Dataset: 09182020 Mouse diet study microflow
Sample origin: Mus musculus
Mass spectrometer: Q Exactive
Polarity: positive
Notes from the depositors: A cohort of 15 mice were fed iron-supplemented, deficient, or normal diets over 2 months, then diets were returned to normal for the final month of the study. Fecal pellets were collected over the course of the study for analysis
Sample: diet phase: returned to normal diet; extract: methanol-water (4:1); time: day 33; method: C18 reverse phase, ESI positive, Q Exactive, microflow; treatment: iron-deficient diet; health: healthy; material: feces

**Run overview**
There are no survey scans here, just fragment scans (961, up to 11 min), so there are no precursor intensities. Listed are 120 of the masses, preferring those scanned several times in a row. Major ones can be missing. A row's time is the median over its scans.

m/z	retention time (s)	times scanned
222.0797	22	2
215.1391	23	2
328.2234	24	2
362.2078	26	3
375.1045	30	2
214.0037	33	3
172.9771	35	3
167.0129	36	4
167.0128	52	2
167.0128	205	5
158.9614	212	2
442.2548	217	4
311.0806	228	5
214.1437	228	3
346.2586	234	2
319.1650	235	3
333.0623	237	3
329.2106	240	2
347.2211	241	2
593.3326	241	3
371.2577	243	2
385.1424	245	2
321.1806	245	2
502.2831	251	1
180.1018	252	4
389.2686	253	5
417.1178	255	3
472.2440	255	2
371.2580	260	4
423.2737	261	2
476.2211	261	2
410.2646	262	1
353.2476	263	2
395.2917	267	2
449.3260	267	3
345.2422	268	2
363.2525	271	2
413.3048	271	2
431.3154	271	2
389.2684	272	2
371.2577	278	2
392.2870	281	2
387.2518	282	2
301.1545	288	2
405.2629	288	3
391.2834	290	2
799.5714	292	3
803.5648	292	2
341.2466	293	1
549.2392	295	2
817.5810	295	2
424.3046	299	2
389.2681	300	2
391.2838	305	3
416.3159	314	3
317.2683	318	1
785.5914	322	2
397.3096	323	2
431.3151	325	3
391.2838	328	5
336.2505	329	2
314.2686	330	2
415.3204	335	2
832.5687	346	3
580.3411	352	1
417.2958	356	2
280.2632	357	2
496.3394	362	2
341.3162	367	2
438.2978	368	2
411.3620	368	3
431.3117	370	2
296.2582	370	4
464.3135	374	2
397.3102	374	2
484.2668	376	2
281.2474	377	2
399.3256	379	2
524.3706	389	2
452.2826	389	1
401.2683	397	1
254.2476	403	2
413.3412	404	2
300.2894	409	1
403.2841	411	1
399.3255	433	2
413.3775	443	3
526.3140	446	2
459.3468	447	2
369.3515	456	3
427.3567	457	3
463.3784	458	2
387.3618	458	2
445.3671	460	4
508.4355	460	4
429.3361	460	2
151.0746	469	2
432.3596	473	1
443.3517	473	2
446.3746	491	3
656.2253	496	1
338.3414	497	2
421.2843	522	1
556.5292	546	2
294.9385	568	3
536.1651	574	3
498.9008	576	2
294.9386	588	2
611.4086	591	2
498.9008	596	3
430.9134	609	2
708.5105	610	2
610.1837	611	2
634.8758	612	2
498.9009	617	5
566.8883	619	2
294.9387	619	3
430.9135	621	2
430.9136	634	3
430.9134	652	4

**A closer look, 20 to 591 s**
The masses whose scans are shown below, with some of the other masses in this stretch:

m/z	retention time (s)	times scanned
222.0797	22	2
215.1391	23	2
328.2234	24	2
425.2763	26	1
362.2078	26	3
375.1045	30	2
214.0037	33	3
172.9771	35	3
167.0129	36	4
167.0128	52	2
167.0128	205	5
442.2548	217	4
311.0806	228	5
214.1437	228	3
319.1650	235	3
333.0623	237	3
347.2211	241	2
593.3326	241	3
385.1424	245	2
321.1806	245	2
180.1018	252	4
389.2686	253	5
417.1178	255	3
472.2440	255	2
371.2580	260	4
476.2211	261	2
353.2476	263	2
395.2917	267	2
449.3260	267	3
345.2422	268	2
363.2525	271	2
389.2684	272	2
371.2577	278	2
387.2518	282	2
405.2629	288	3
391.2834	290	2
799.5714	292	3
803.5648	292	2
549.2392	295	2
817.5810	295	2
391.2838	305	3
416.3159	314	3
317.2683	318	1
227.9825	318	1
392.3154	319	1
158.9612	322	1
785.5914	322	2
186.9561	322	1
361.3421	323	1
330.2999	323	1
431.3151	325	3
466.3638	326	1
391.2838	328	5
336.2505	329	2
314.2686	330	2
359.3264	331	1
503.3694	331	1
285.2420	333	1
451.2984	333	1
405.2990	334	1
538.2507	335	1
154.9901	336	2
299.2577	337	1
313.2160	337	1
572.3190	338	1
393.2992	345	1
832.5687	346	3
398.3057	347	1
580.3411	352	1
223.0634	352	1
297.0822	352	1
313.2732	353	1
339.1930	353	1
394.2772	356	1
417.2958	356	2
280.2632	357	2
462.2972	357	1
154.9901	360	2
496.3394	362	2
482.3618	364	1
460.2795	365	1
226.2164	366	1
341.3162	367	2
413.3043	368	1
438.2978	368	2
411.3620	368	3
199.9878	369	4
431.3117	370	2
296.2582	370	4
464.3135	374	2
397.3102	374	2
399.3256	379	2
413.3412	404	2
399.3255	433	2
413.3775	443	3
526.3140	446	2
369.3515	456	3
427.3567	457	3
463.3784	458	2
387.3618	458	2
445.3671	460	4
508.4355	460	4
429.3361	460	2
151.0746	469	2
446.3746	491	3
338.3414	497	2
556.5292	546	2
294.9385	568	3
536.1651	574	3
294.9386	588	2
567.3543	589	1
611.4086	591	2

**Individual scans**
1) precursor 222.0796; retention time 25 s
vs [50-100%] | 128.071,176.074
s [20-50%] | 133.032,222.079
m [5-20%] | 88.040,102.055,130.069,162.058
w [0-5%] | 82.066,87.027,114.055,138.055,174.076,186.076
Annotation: Likely formula C8H15NO4S ([M+H]+, ion C8H16NO4S+). Likely class: Carboxylic acids and derivatives.
Ranked candidates for C8H15NO4S [M+H]+:
  2-(1-carboxyethylamino)-4-methylsulfanylbutanoic acid, CSCCC(NC(C)C(=O)O)C(=O)O: 50%
  not listed: 50%
Peak formulas, by exact mass:
  222.079 C8H16NO4S+ (precursor)
  176.074 C7H14NO2S+ loss of CH2O2
  162.058 C6H12NO2S+ loss of C2H4O2
  133.032 C5H9O2S+ loss of C3H7NO2
  130.069 C6H12NS+ loss of C2H4O4
  128.071 C6H10NO2+ loss of C2H6O2S
  102.055 C4H8NO2+ loss of C4H8O2S
  88.040 C3H6NO2+ loss of C5H10O2S

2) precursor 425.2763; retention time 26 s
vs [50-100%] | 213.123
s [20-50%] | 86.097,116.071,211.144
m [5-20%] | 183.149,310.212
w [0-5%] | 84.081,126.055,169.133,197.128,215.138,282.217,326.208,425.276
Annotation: Likely formula C21H36N4O5 ([M+H]+, ion C21H37N4O5+). Likely class: Polypeptides.
Ranked candidates for C21H36N4O5 [M+H]+:
  CC(C)CC(N)C(=O)NC(C(=O)N1CCCC1C(=O)N1CCCC1C(=O)O)C(C)C: 6%
  CC(C)CC(NC(=O)C(N)C(C)C)C(=O)N1CCCC1C(=O)N1CCCC1C(=O)O (in silico): 5%
  CCC(C)C(NC(=O)C(N)C(C)C)C(=O)N1CCCC1C(=O)N1CCCC1C(=O)O (in silico): 3%
  not listed: 86%
Peak formulas, by exact mass:
  425.276 C21H37N4O5+ (precursor)
  310.212 C16H28N3O3+ loss of C5H9NO2
  213.123 C10H17N2O3+
  211.144 C11H19N2O2+
  183.149 C10H19N2O+
  169.133 C9H17N2O+
  116.071 C5H10NO2+
  86.097 C5H12N+

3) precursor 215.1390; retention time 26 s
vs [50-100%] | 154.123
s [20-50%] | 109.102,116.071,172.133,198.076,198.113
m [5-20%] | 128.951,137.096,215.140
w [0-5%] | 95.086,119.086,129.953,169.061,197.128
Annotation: Tentative composition C10H19N2O3+.
Peak formulas, by exact mass:
  215.140 C10H19N2O3+ (precursor)
  198.113 C10H16NO3+ loss of NH3
  197.128 C10H17N2O2+ loss of H2O
  172.133 C9H18NO2+ loss of HNCO
  154.123 C9H16NO+ loss of CH3NO2
  137.096 C9H13O+ loss of CH6N2O2
  119.086 C9H11+
  116.071 C5H10NO2+ loss of C5H9NO
  109.102 C8H13+ loss of C2H6N2O3

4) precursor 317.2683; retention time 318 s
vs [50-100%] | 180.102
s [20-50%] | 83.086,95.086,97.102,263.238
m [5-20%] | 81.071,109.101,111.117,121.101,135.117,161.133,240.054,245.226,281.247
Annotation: Likely formula C18H36O4 ([M+H]+, ion C18H37O4+). Likely class: Fatty Acyls.
Peak formulas, by exact mass:
  263.238 C18H31O+ loss of 3 H2O
  245.226 C18H29+
  161.133 C12H17+
  135.117 C10H15+
  111.117 C8H15+
  109.101 C8H13+
  97.102 C7H13+
  95.086 C7H11+
  83.086 C6H11+
  81.071 C6H9+

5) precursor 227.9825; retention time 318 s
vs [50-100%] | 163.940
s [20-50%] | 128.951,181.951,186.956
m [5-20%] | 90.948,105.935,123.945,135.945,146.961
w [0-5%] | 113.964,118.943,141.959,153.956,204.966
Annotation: Likely inorganic or metal-containing ion.

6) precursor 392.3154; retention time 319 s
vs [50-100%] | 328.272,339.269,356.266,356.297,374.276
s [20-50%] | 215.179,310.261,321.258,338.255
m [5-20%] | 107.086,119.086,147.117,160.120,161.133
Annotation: Composition C24H42NO3+; not identified further. This scan alone may not settle the call.

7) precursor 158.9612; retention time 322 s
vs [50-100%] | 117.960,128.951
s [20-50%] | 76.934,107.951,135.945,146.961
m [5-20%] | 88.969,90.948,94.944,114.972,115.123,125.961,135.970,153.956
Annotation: Likely inorganic or metal-containing ion.

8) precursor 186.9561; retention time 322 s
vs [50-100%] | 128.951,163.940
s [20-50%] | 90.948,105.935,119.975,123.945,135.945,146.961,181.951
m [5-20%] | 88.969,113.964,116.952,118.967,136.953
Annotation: Likely inorganic or metal-containing ion.

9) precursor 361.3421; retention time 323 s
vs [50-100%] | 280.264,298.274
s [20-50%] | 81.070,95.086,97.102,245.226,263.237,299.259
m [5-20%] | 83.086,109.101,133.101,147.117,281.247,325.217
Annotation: Fragments with one fitting formula: 147.117 C11H15+, 133.101 C10H13+, 109.101 C8H13+, 97.102 C7H13+, 95.086 C7H11+, 83.086 C6H11+, 81.070 C6H9+. Candidate ion formulas, none certain: C20H45N2O3+, score 0.37. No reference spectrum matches.

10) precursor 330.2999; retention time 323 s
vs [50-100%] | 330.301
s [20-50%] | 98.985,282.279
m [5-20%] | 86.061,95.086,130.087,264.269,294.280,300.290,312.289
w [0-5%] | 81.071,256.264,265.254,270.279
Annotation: Composition C19H40NO3+; not identified further.
Peak formulas, by exact mass:
  330.301 C19H40NO3+ (precursor)
  312.289 C19H38NO2+ loss of H2O
  300.290 C18H38NO2+ loss of CH2O
  282.279 C18H36NO+ loss of CH4O2
  270.279 C17H36NO+ loss of C2H4O2
  265.254 C18H33O+
  264.269 C18H34N+
  256.264 C16H34NO+ loss of C3H6O2
  130.087 C6H12NO2+
  95.086 C7H11+
  86.061 C4H8NO+
  81.071 C6H9+

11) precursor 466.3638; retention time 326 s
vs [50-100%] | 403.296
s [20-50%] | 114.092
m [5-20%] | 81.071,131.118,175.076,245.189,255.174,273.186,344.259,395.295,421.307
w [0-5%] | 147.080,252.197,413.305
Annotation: Mass differences fit C2H7N to 421.307. Fragments with one fitting formula: 131.118 C6H15N2O+, 114.092 C6H12NO+. Candidate ion formulas, none certain: C26H48N3O4+, score 0.36. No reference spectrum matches.

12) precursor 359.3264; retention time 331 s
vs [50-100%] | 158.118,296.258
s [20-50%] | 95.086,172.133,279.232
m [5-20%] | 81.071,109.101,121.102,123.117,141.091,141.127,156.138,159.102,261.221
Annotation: Tentative composition C20H43N2O3+.
Peak formulas, by exact mass:
  296.258 C18H34NO2+
  172.133 C9H18NO2+ loss of C11H25NO
  159.102 C8H15O3+
  158.118 C8H16NO2+
  156.138 C9H18NO+
  141.127 C9H17O+
  141.091 C8H13O2+
  123.117 C9H15+
  109.101 C8H13+
  95.086 C7H11+
  81.071 C6H9+

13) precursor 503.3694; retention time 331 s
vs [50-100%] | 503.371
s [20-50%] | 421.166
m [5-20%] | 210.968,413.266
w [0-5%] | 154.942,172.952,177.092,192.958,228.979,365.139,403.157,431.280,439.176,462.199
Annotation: Tentative composition C29H52NaO5+. This ion alone may not settle the call.

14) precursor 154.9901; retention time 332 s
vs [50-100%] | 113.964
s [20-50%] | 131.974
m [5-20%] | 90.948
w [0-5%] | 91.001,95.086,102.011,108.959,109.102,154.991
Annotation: Likely inorganic or metal-containing ion.

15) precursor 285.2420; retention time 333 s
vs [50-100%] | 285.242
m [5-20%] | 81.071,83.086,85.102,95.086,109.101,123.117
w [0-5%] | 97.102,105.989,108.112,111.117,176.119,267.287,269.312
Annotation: A weak lead: MG 14:0, C17H34O4, [M+H-H2O]+.
Peak formulas, by exact mass:
  285.242 C17H33O3+ (precursor)
  123.117 C9H15+ loss of C8H18O3
  111.117 C8H15+ loss of C9H18O3
  109.101 C8H13+ loss of C9H20O3
  97.102 C7H13+ loss of C10H20O3
  95.086 C7H11+ loss of C10H22O3
  85.102 C6H13+
  83.086 C6H11+
  81.071 C6H9+

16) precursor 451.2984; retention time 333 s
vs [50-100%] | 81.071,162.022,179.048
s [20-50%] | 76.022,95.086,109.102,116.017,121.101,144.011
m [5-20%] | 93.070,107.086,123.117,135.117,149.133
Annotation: Likely formula C25H42N2O3S ([M+H]+, ion C25H43N2O3S+).
Ranked candidates for C25H42N2O3S [M+H]+:
  S-[(2E,6E,10E)-geranylgeranyl]-cysteinylglycine, CC(C)=CCCC(C)=CCCC(C)=CCCC(C)=CCSCC(N)C(=O)NCC(=O)O: 47%
  not listed: 53%
Peak formulas, by exact mass:
  162.022 C5H8NO3S+
  149.133 C11H17+
  144.011 C5H6NO2S+
  135.117 C10H15+
  123.117 C9H15+
  116.017 C4H6NOS+
  109.102 C8H13+
  107.086 C8H11+
  95.086 C7H11+
  93.070 C7H9+
  81.071 C6H9+
  76.022 C2H6NS+

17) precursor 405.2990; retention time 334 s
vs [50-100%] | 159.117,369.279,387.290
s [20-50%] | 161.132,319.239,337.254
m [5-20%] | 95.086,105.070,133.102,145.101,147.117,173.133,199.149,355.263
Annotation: [M+H]+ of C25H40O4; probably COC(=O)CCC(C)C1CCC2C3CC(=O)C4CC(O)CCC4(C)C3CCC12C or a near isomer. Likely class: Steroids and steroid derivatives.
Ranked candidates for C25H40O4 [M+H]+:
  COC(=O)CCC(C)C1CCC2C3CC(=O)C4CC(O)CCC4(C)C3CCC12C: 13%
  COC(=O)CCC(C)C1CCC2C3C(=O)CC4CC(O)CCC4(C)C3CCC12C: 11%
  COC(=O)CCC(C)C1CCC2C3CCC4CC(O)CCC4(C)C34OC4CC12C: 6%
  COC(=O)CCC(C)C1CCC2C3CCC4COC(=O)CCC4(C)C3CCC12C: 3%
  COC(=O)CCC(C)C1CCC2C3CCC4CC(=O)CCC4(C)C3CC(O)C12C: 3%
  not listed: 64%
Peak formulas, by exact mass:
  387.290 C25H39O3+ loss of H2O
  369.279 C25H37O2+ loss of 2 H2O
  355.263 C24H35O2+
  337.254 C24H33O+
  199.149 C15H19+
  173.133 C13H17+
  161.132 C12H17+
  159.117 C12H15+
  147.117 C11H15+
  145.101 C11H13+
  133.102 C10H13+
  105.070 C8H9+
  95.086 C7H11+

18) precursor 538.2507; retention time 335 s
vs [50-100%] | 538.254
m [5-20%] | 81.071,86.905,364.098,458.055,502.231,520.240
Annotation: Tentative composition C30H34F2N3O4+.
Ranked candidates for C30H33F2N3O4 [M+H]+:
  CC(C)(O)c1ccc(CN2CCC(c3ccc4ncc(C5CCC(=O)NC5=O)cc4c3F)C(C)(O)C2)cc1F: 24%
  Cc1cccc(C(F)F)c1Oc1ccc(C(C)(C)O)cc1-c1cn(C)c(=O)c2[nH]c(C(=O)NC(C)(C)C)cc12: 4%
  not listed: 72%
Peak formulas, by exact mass:
  538.254 C30H34F2N3O4+ (precursor)
  520.240 C30H32F2N3O3+ loss of H2O
  502.231 C30H30F2N3O2+ loss of 2 H2O
  364.098 C21H15FNO4+ loss of C9H19FN2
  81.071 C6H9+

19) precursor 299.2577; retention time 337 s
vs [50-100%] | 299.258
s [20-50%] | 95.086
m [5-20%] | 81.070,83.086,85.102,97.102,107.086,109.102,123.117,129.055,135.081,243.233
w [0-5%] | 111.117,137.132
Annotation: A weak lead: MG 15:0, C18H36O4, [M+H-H2O]+.
Peak formulas, by exact mass:
  299.258 C18H35O3+ (precursor)
  243.233 C15H31O2+ loss of C3H4O
  137.132 C10H17+ loss of C8H18O3
  135.081 C9H11O+
  129.055 C6H9O3+ loss of C12H26
  123.117 C9H15+ loss of C9H20O3
  111.117 C8H15+ loss of C10H20O3
  109.102 C8H13+ loss of C10H22O3
  107.086 C8H11+
  97.102 C7H13+
  95.086 C7H11+
  85.102 C6H13+
  83.086 C6H11+
  81.070 C6H9+

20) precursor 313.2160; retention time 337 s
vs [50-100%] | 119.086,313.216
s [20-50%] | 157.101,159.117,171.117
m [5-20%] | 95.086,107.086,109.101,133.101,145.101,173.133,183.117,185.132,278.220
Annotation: Tentative composition C21H29O2+.
Peak formulas, by exact mass:
  313.216 C21H29O2+ (precursor)
  185.132 C14H17+ loss of C7H12O2
  183.117 C14H15+ loss of C7H14O2
  173.133 C13H17+ loss of C8H12O2
  171.117 C13H15+ loss of C8H14O2
  159.117 C12H15+ loss of C9H14O2
  157.101 C12H13+ loss of C9H16O2
  145.101 C11H13+ loss of C10H16O2
  133.101 C10H13+ loss of C11H16O2
  119.086 C9H11+ loss of C12H18O2
  109.101 C8H13+
  107.086 C8H11+
  95.086 C7H11+

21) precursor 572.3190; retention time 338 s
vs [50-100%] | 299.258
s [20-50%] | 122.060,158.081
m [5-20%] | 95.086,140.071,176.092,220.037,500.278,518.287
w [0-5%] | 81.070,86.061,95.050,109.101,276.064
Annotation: Mass differences fit 3 H2O to 518.287. Fragments with one fitting formula: 158.081 C7H12NO3+, 140.071 C7H10NO2+, 122.060 C7H8NO+, 95.086 C7H11+. Candidate ion formulas, none certain: C25H51NO11P+, score 0.50; C30H47NNaO8+, score 0.14. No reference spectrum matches.

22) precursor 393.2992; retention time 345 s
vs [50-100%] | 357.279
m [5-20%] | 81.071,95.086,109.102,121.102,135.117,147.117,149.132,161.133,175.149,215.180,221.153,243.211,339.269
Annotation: [M+H]+ of C24H40O4; probably Deoxycholic acid, CC(CCC(=O)O)C1CCC2C3CCC4CC(O)CCC4(C)C3CC(O)C12C or a near isomer.
Ranked candidates for C24H40O4 [M+H]+:
  Deoxycholic acid, CC(CCC(=O)O)C1CCC2C3CCC4CC(O)CCC4(C)C3CC(O)C12C: 38%
  Hyodeoxycholic acid, CC(CCC(=O)O)C1CCC2C3CC(O)C4CC(O)CCC4(C)C3CCC12C: 11%
  ChenoDeoxyCholic acid, CC(CCC(=O)O)C1CCC2C3C(O)CC4CC(O)CCC4(C)C3CCC12C: 11%
  CC(CCC(=O)O)C1CCC2C3CCC4CC(O)CCC4(C)C3C(O)CC12C: 4%
  not listed: 36%
Peak formulas, by exact mass:
  357.279 C24H37O2+ loss of 2 H2O
  339.269 C24H35O+ loss of 3 H2O
  243.211 C18H27+ loss of C6H14O4
  221.153 C14H21O2+ loss of C10H20O2
  215.180 C16H23+ loss of C8H18O4
  175.149 C13H19+
  161.133 C12H17+
  149.132 C11H17+
  147.117 C11H15+
  135.117 C10H15+
  109.102 C8H13+
  95.086 C7H11+
  81.071 C6H9+

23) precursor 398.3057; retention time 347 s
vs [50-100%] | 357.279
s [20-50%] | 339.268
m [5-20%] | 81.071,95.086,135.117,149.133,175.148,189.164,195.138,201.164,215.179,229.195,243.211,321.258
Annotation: Tentative composition C26H40NO2+.
Ranked candidates for C26H43NO4 [M+H-2H2O]+:
  CC(=O)NC1CC2CC(O)CCC2(C)C2CCC3(C)C(C(C)CCC(=O)O)CCC3C12: 10%
  CC(=O)NC1CCC2(C)C(C1)CC(O)C1C2CCC2(C)C(C(C)CCC(=O)O)CCC12 (in silico): 7%
  not listed: 83%
Peak formulas, by exact mass:
  357.279 C24H37O2+ loss of C2H3N
  339.268 C24H35O+ loss of C2H5NO
  321.258 C24H33+ loss of C2H7NO2
  243.211 C18H27+ loss of C8H13NO2
  229.195 C17H25+ loss of C9H15NO2
  215.179 C16H23+ loss of C10H17NO2
  201.164 C15H21+ loss of C11H19NO2
  195.138 C12H19O2+
  189.164 C14H21+
  175.148 C13H19+
  149.133 C11H17+
  135.117 C10H15+
  95.086 C7H11+
  81.071 C6H9+

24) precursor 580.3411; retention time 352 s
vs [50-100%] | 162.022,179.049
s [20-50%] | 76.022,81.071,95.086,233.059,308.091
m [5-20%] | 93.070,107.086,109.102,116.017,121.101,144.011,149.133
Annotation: Tentative composition C30H50N3O6S+.
Peak formulas, by exact mass:
  308.091 C10H18N3O6S+
  162.022 C5H8NO3S+
  149.133 C11H17+
  144.011 C5H6NO2S+
  116.017 C4H6NOS+
  109.102 C8H13+
  107.086 C8H11+
  95.086 C7H11+
  93.070 C7H9+
  81.071 C6H9+
  76.022 C2H6NS+

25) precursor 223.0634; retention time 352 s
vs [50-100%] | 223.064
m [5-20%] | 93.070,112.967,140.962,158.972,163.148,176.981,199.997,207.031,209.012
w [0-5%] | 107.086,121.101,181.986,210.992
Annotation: Fragments with one fitting formula: 107.086 C8H11+, 93.070 C7H9+. Formula: undetermined. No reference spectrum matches.

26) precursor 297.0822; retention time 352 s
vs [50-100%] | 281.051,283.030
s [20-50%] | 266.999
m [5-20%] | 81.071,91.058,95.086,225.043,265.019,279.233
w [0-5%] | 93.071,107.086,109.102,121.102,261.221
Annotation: Likely iron adduct ion: FeC10H25O4S+.

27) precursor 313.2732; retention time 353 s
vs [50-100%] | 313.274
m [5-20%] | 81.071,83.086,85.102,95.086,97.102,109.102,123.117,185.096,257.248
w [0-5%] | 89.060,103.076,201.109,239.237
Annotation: Likely the lipid MG 16:0 (C19H38O4, [M+H-H2O]+).
Peak formulas, by exact mass:
  313.274 C19H37O3+ (precursor)
  257.248 C16H33O2+ loss of C3H4O
  239.237 C16H31O+ loss of C3H6O2
  123.117 C9H15+ loss of C10H22O3
  109.102 C8H13+
  103.076 C5H11O2+
  97.102 C7H13+
  95.086 C7H11+
  85.102 C6H13+
  83.086 C6H11+
  81.071 C6H9+

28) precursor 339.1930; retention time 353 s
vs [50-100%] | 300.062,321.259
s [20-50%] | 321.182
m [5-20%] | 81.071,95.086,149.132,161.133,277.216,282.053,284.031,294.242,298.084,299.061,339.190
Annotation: Composition C20H28NaO3+; not identified further. This scan alone may not settle the call.

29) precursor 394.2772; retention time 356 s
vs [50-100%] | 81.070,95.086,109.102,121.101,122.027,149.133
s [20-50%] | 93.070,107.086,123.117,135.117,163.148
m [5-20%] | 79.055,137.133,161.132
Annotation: [M+H]+ of C23H39NO2S; best candidate, uncertain: S-geranylgeranyl-cysteine, CC(C)=CCCC(C)=CCCC(C)=CCCC(C)=CCSCC(N)C(=O)O.
Ranked candidates for C23H39NO2S [M+H]+:
  S-geranylgeranyl-cysteine, CC(C)=CCCC(C)=CCCC(C)=CCCC(C)=CCSCC(N)C(=O)O: 59%
  CC(C)=CCCC(C)=CCC(C=C(C)CCC=C(C)C)SCC(N)C(=O)O: 6%
  CC(C)=CCCC(C)=CCCC(C)=CCCC(C)=CCNC(CS)C(=O)O: 5%
  CC(C)=CCCC(C)=CCCC(C)=CCCC(C)=CCOC(=O)C(N)CS: 3%
  not listed: 27%
Peak formulas, by exact mass:
  163.148 C12H19+
  161.132 C12H17+
  149.133 C11H17+
  137.133 C10H17+
  135.117 C10H15+
  123.117 C9H15+
  122.027 C3H8NO2S+
  109.102 C8H13+
  107.086 C8H11+
  95.086 C7H11+
  93.070 C7H9+
  81.070 C6H9+
  79.055 C6H7+

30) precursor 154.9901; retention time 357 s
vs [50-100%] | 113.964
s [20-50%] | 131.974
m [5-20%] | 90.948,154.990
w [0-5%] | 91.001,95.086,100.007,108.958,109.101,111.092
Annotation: Likely inorganic or metal-containing ion.

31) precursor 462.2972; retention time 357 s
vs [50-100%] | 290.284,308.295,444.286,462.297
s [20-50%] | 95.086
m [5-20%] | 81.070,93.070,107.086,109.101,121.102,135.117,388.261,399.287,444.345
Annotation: Likely the lipid LPE O-18:3 (C23H44NO6P, [M+H]+).
Peak formulas, by exact mass:
  462.297 C23H45NO6P+ (precursor)
  444.286 C23H43NO5P+ loss of H2O
  388.261 C20H39NO4P+ loss of C3H6O2
  308.295 C20H38NO+ loss of C3H7O5P
  290.284 C20H36N+ loss of C3H9O6P
  135.117 C10H15+
  109.101 C8H13+
  107.086 C8H11+
  95.086 C7H11+
  93.070 C7H9+
  81.070 C6H9+

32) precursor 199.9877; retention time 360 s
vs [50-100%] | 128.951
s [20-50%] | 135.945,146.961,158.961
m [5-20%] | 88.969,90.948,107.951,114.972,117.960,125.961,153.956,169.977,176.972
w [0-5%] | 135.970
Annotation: Likely inorganic or metal-containing ion.

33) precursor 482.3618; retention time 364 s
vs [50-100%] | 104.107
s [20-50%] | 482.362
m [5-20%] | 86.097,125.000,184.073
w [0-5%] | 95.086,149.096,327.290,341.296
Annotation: Likely the lipid LPC O-16:0 (C24H52NO6P, [M+H]+).
Peak formulas, by exact mass:
  482.362 C24H53NO6P+ (precursor)
  327.290 C20H39O3+
  184.073 C5H15NO4P+
  125.000 C2H6O4P+
  104.107 C5H14NO+
  86.097 C5H12N+

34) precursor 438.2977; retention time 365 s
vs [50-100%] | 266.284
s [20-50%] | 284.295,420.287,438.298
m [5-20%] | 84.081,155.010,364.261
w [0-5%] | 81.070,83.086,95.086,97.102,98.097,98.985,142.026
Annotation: LPE O-16:1, C21H44NO6P, [M+H]+ (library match).
Peak formulas, by exact mass:
  438.298 C21H45NO6P+ (precursor)
  420.287 C21H43NO5P+ loss of H2O
  364.261 C18H39NO4P+ loss of C3H6O2
  284.295 C18H38NO+ loss of C3H7O5P
  266.284 C18H36N+ loss of C3H9O6P
  155.010 C3H8O5P+
  142.026 C2H9NO4P+
  98.985 H4O4P+
  98.097 C6H12N+
  97.102 C7H13+
  95.086 C7H11+
  84.081 C5H10N+
  83.086 C6H11+
  81.070 C6H9+

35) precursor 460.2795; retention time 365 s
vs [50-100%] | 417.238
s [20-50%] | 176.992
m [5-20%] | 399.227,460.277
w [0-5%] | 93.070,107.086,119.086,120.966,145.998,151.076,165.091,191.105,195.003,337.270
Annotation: Elutes with scan 34, and together they fit one molecule, C21H44NO6P, as [M+H]+ there and [M+Na]+ here. A weak lead: LPE O-16:1, C21H44NO6P, [M+Na]+.
Peak formulas, by exact mass:
  460.277 C21H44NNaO6P+ (precursor)
  417.238 C19H39NaO6P+ loss of C2H5N
  399.227 C19H37NaO5P+ loss of C2H7NO
  195.003 C3H9NaO6P+
  176.992 C3H7NaO5P+
  145.998 C2H6NNaO3P+

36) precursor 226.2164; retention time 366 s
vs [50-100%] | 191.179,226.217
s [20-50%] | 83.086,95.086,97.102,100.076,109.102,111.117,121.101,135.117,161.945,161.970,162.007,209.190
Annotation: A weak lead: FA 14:1 amide, C14H27NO, [M+H]+.
Peak formulas, by exact mass:
  226.217 C14H28NO+ (precursor)
  209.190 C14H25O+ loss of NH3
  191.179 C14H23+ loss of H2O + NH3
  111.117 C8H15+ loss of C6H13NO
  109.102 C8H13+ loss of C6H15NO
  100.076 C5H10NO+ loss of C9H18
  97.102 C7H13+ loss of C7H15NO
  95.086 C7H11+ loss of C7H17NO
  83.086 C6H11+ loss of C8H17NO

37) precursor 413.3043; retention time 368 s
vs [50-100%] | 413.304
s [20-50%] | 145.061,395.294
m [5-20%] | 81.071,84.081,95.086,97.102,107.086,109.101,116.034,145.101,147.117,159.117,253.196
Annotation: Mass differences fit H2O to 395.294. Fragments with one fitting formula: 159.117 C12H15+, 147.117 C11H15+, 145.101 C11H13+, 145.061 C5H9N2O3+, 116.034 C4H6NO3+, 109.101 C8H13+, 107.086 C8H11+, 97.102 C7H13+, 95.086 C7H11+, 84.081 C5H10N+. Often a marker: 84.081 (lysine or pipecolate immonium); isomers are possible. Formula: undetermined. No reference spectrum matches.

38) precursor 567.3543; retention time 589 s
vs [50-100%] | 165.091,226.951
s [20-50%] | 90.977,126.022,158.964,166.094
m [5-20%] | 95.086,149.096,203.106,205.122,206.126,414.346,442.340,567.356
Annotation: Tentative composition C31H52NO6S+. What was isolated is the M+1 isotope of that ion.

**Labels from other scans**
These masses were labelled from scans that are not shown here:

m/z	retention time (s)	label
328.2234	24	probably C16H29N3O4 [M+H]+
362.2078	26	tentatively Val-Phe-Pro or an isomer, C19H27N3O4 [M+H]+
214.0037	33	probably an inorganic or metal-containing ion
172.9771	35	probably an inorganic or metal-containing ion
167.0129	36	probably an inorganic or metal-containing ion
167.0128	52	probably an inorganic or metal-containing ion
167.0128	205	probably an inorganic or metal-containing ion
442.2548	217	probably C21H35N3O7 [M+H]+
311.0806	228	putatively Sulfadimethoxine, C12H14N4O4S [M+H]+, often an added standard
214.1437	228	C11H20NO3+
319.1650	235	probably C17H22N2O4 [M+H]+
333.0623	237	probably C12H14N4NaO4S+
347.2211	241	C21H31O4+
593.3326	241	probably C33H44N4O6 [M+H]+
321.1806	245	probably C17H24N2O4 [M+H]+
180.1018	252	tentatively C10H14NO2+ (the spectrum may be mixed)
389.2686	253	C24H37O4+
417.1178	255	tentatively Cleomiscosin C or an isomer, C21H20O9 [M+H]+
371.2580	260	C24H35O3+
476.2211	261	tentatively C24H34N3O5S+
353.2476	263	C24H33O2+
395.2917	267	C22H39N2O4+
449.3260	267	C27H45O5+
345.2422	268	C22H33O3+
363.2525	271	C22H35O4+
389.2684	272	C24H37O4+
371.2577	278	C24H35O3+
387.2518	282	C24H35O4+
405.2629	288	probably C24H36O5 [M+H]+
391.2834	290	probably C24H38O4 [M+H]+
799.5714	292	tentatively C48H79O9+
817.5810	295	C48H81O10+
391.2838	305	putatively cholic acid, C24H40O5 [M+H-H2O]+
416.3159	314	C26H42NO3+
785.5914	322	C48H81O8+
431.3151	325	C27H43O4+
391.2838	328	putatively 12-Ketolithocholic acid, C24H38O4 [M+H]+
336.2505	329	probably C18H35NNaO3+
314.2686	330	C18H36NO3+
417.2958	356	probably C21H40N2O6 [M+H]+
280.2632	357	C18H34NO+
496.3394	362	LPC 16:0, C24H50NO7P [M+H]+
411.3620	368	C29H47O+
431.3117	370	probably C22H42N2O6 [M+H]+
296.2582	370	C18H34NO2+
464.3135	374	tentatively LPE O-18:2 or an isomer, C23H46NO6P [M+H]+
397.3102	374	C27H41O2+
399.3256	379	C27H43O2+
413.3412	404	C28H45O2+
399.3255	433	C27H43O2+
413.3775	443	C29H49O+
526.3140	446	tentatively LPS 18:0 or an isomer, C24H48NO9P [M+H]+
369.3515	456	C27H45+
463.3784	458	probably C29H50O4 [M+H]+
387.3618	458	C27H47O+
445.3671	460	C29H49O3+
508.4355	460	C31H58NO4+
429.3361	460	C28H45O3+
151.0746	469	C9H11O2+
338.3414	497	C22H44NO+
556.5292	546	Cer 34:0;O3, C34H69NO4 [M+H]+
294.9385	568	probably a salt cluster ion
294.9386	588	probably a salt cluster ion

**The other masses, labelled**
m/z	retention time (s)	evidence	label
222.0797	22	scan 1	probably C8H15NO4S [M+H]+
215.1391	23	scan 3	tentatively C10H19N2O3+
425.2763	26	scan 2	probably C21H36N4O5 [M+H]+
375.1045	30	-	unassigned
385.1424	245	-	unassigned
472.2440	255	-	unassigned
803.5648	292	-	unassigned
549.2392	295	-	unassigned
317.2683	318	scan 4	probably C18H36O4 [M+H]+
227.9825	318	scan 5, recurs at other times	probably an inorganic or metal-containing ion (perhaps background, or a peak's tail)
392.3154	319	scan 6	probably C24H42NO3+
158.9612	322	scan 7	probably an inorganic or metal-containing ion
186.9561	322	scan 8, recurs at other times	probably an inorganic or metal-containing ion (perhaps background, or a peak's tail)
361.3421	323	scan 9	unassigned
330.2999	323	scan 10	C19H40NO3+
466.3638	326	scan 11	unassigned
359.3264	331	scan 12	tentatively C20H43N2O3+
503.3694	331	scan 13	tentatively C29H52NaO5+
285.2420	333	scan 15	tentatively MG 14:0, C17H34O4 [M+H-H2O]+
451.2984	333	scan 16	probably C25H42N2O3S [M+H]+
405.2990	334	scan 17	likely COC(=O)CCC(C)C1CCC2C3CC(=O)C4CC(O)CCC4(C)C3CCC12C or an isomer, C25H40O4 [M+H]+
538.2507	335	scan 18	tentatively C30H34F2N3O4+
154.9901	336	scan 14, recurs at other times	probably an inorganic or metal-containing ion (perhaps background, or a peak's tail)
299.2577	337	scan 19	tentatively MG 15:0, C18H36O4 [M+H-H2O]+
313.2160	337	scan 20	tentatively C21H29O2+
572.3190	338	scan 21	unassigned
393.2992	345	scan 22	likely Deoxycholic acid or an isomer, C24H40O4 [M+H]+
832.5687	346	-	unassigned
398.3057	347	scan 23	tentatively C26H40NO2+
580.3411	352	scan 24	tentatively C30H50N3O6S+
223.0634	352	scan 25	unassigned
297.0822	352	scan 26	probably an iron adduct ion
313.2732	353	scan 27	likely MG 16:0, C19H38O4 [M+H-H2O]+
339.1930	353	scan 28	probably C20H28NaO3+
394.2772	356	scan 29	tentatively S-geranylgeranyl-cysteine, C23H39NO2S [M+H]+
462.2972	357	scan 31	likely LPE O-18:3, C23H44NO6P [M+H]+
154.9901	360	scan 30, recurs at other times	probably an inorganic or metal-containing ion (perhaps background, or a peak's tail)
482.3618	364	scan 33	likely LPC O-16:0, C24H52NO6P [M+H]+
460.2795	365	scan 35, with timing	probably [M+Na]+ of the molecule that gives 438.2978 (putatively LPE O-16:1)
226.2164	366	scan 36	tentatively FA 14:1 amide, C14H27NO [M+H]+
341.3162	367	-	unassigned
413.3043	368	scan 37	unassigned
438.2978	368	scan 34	putatively LPE O-16:1, C21H44NO6P [M+H]+
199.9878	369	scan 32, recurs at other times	probably an inorganic or metal-containing ion (perhaps background, or a peak's tail)
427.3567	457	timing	probably [M+H-2H2O]+ of the molecule that gives 463.3784 (C29H50O4)
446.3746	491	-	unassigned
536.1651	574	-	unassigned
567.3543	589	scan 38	perhaps an isotope peak of C31H52NO6S+
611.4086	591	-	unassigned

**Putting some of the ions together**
- At 368 s, 2 masses probably come from one molecule, putatively LPE O-16:1 (C21H44NO6P): 438.2978 [M+H]+ and 460.2795 [M+Na]+.
- At 458 s, 2 masses probably come from one molecule, C29H50O4: 463.3784 [M+H]+ and 427.3567 [M+H-2H2O]+.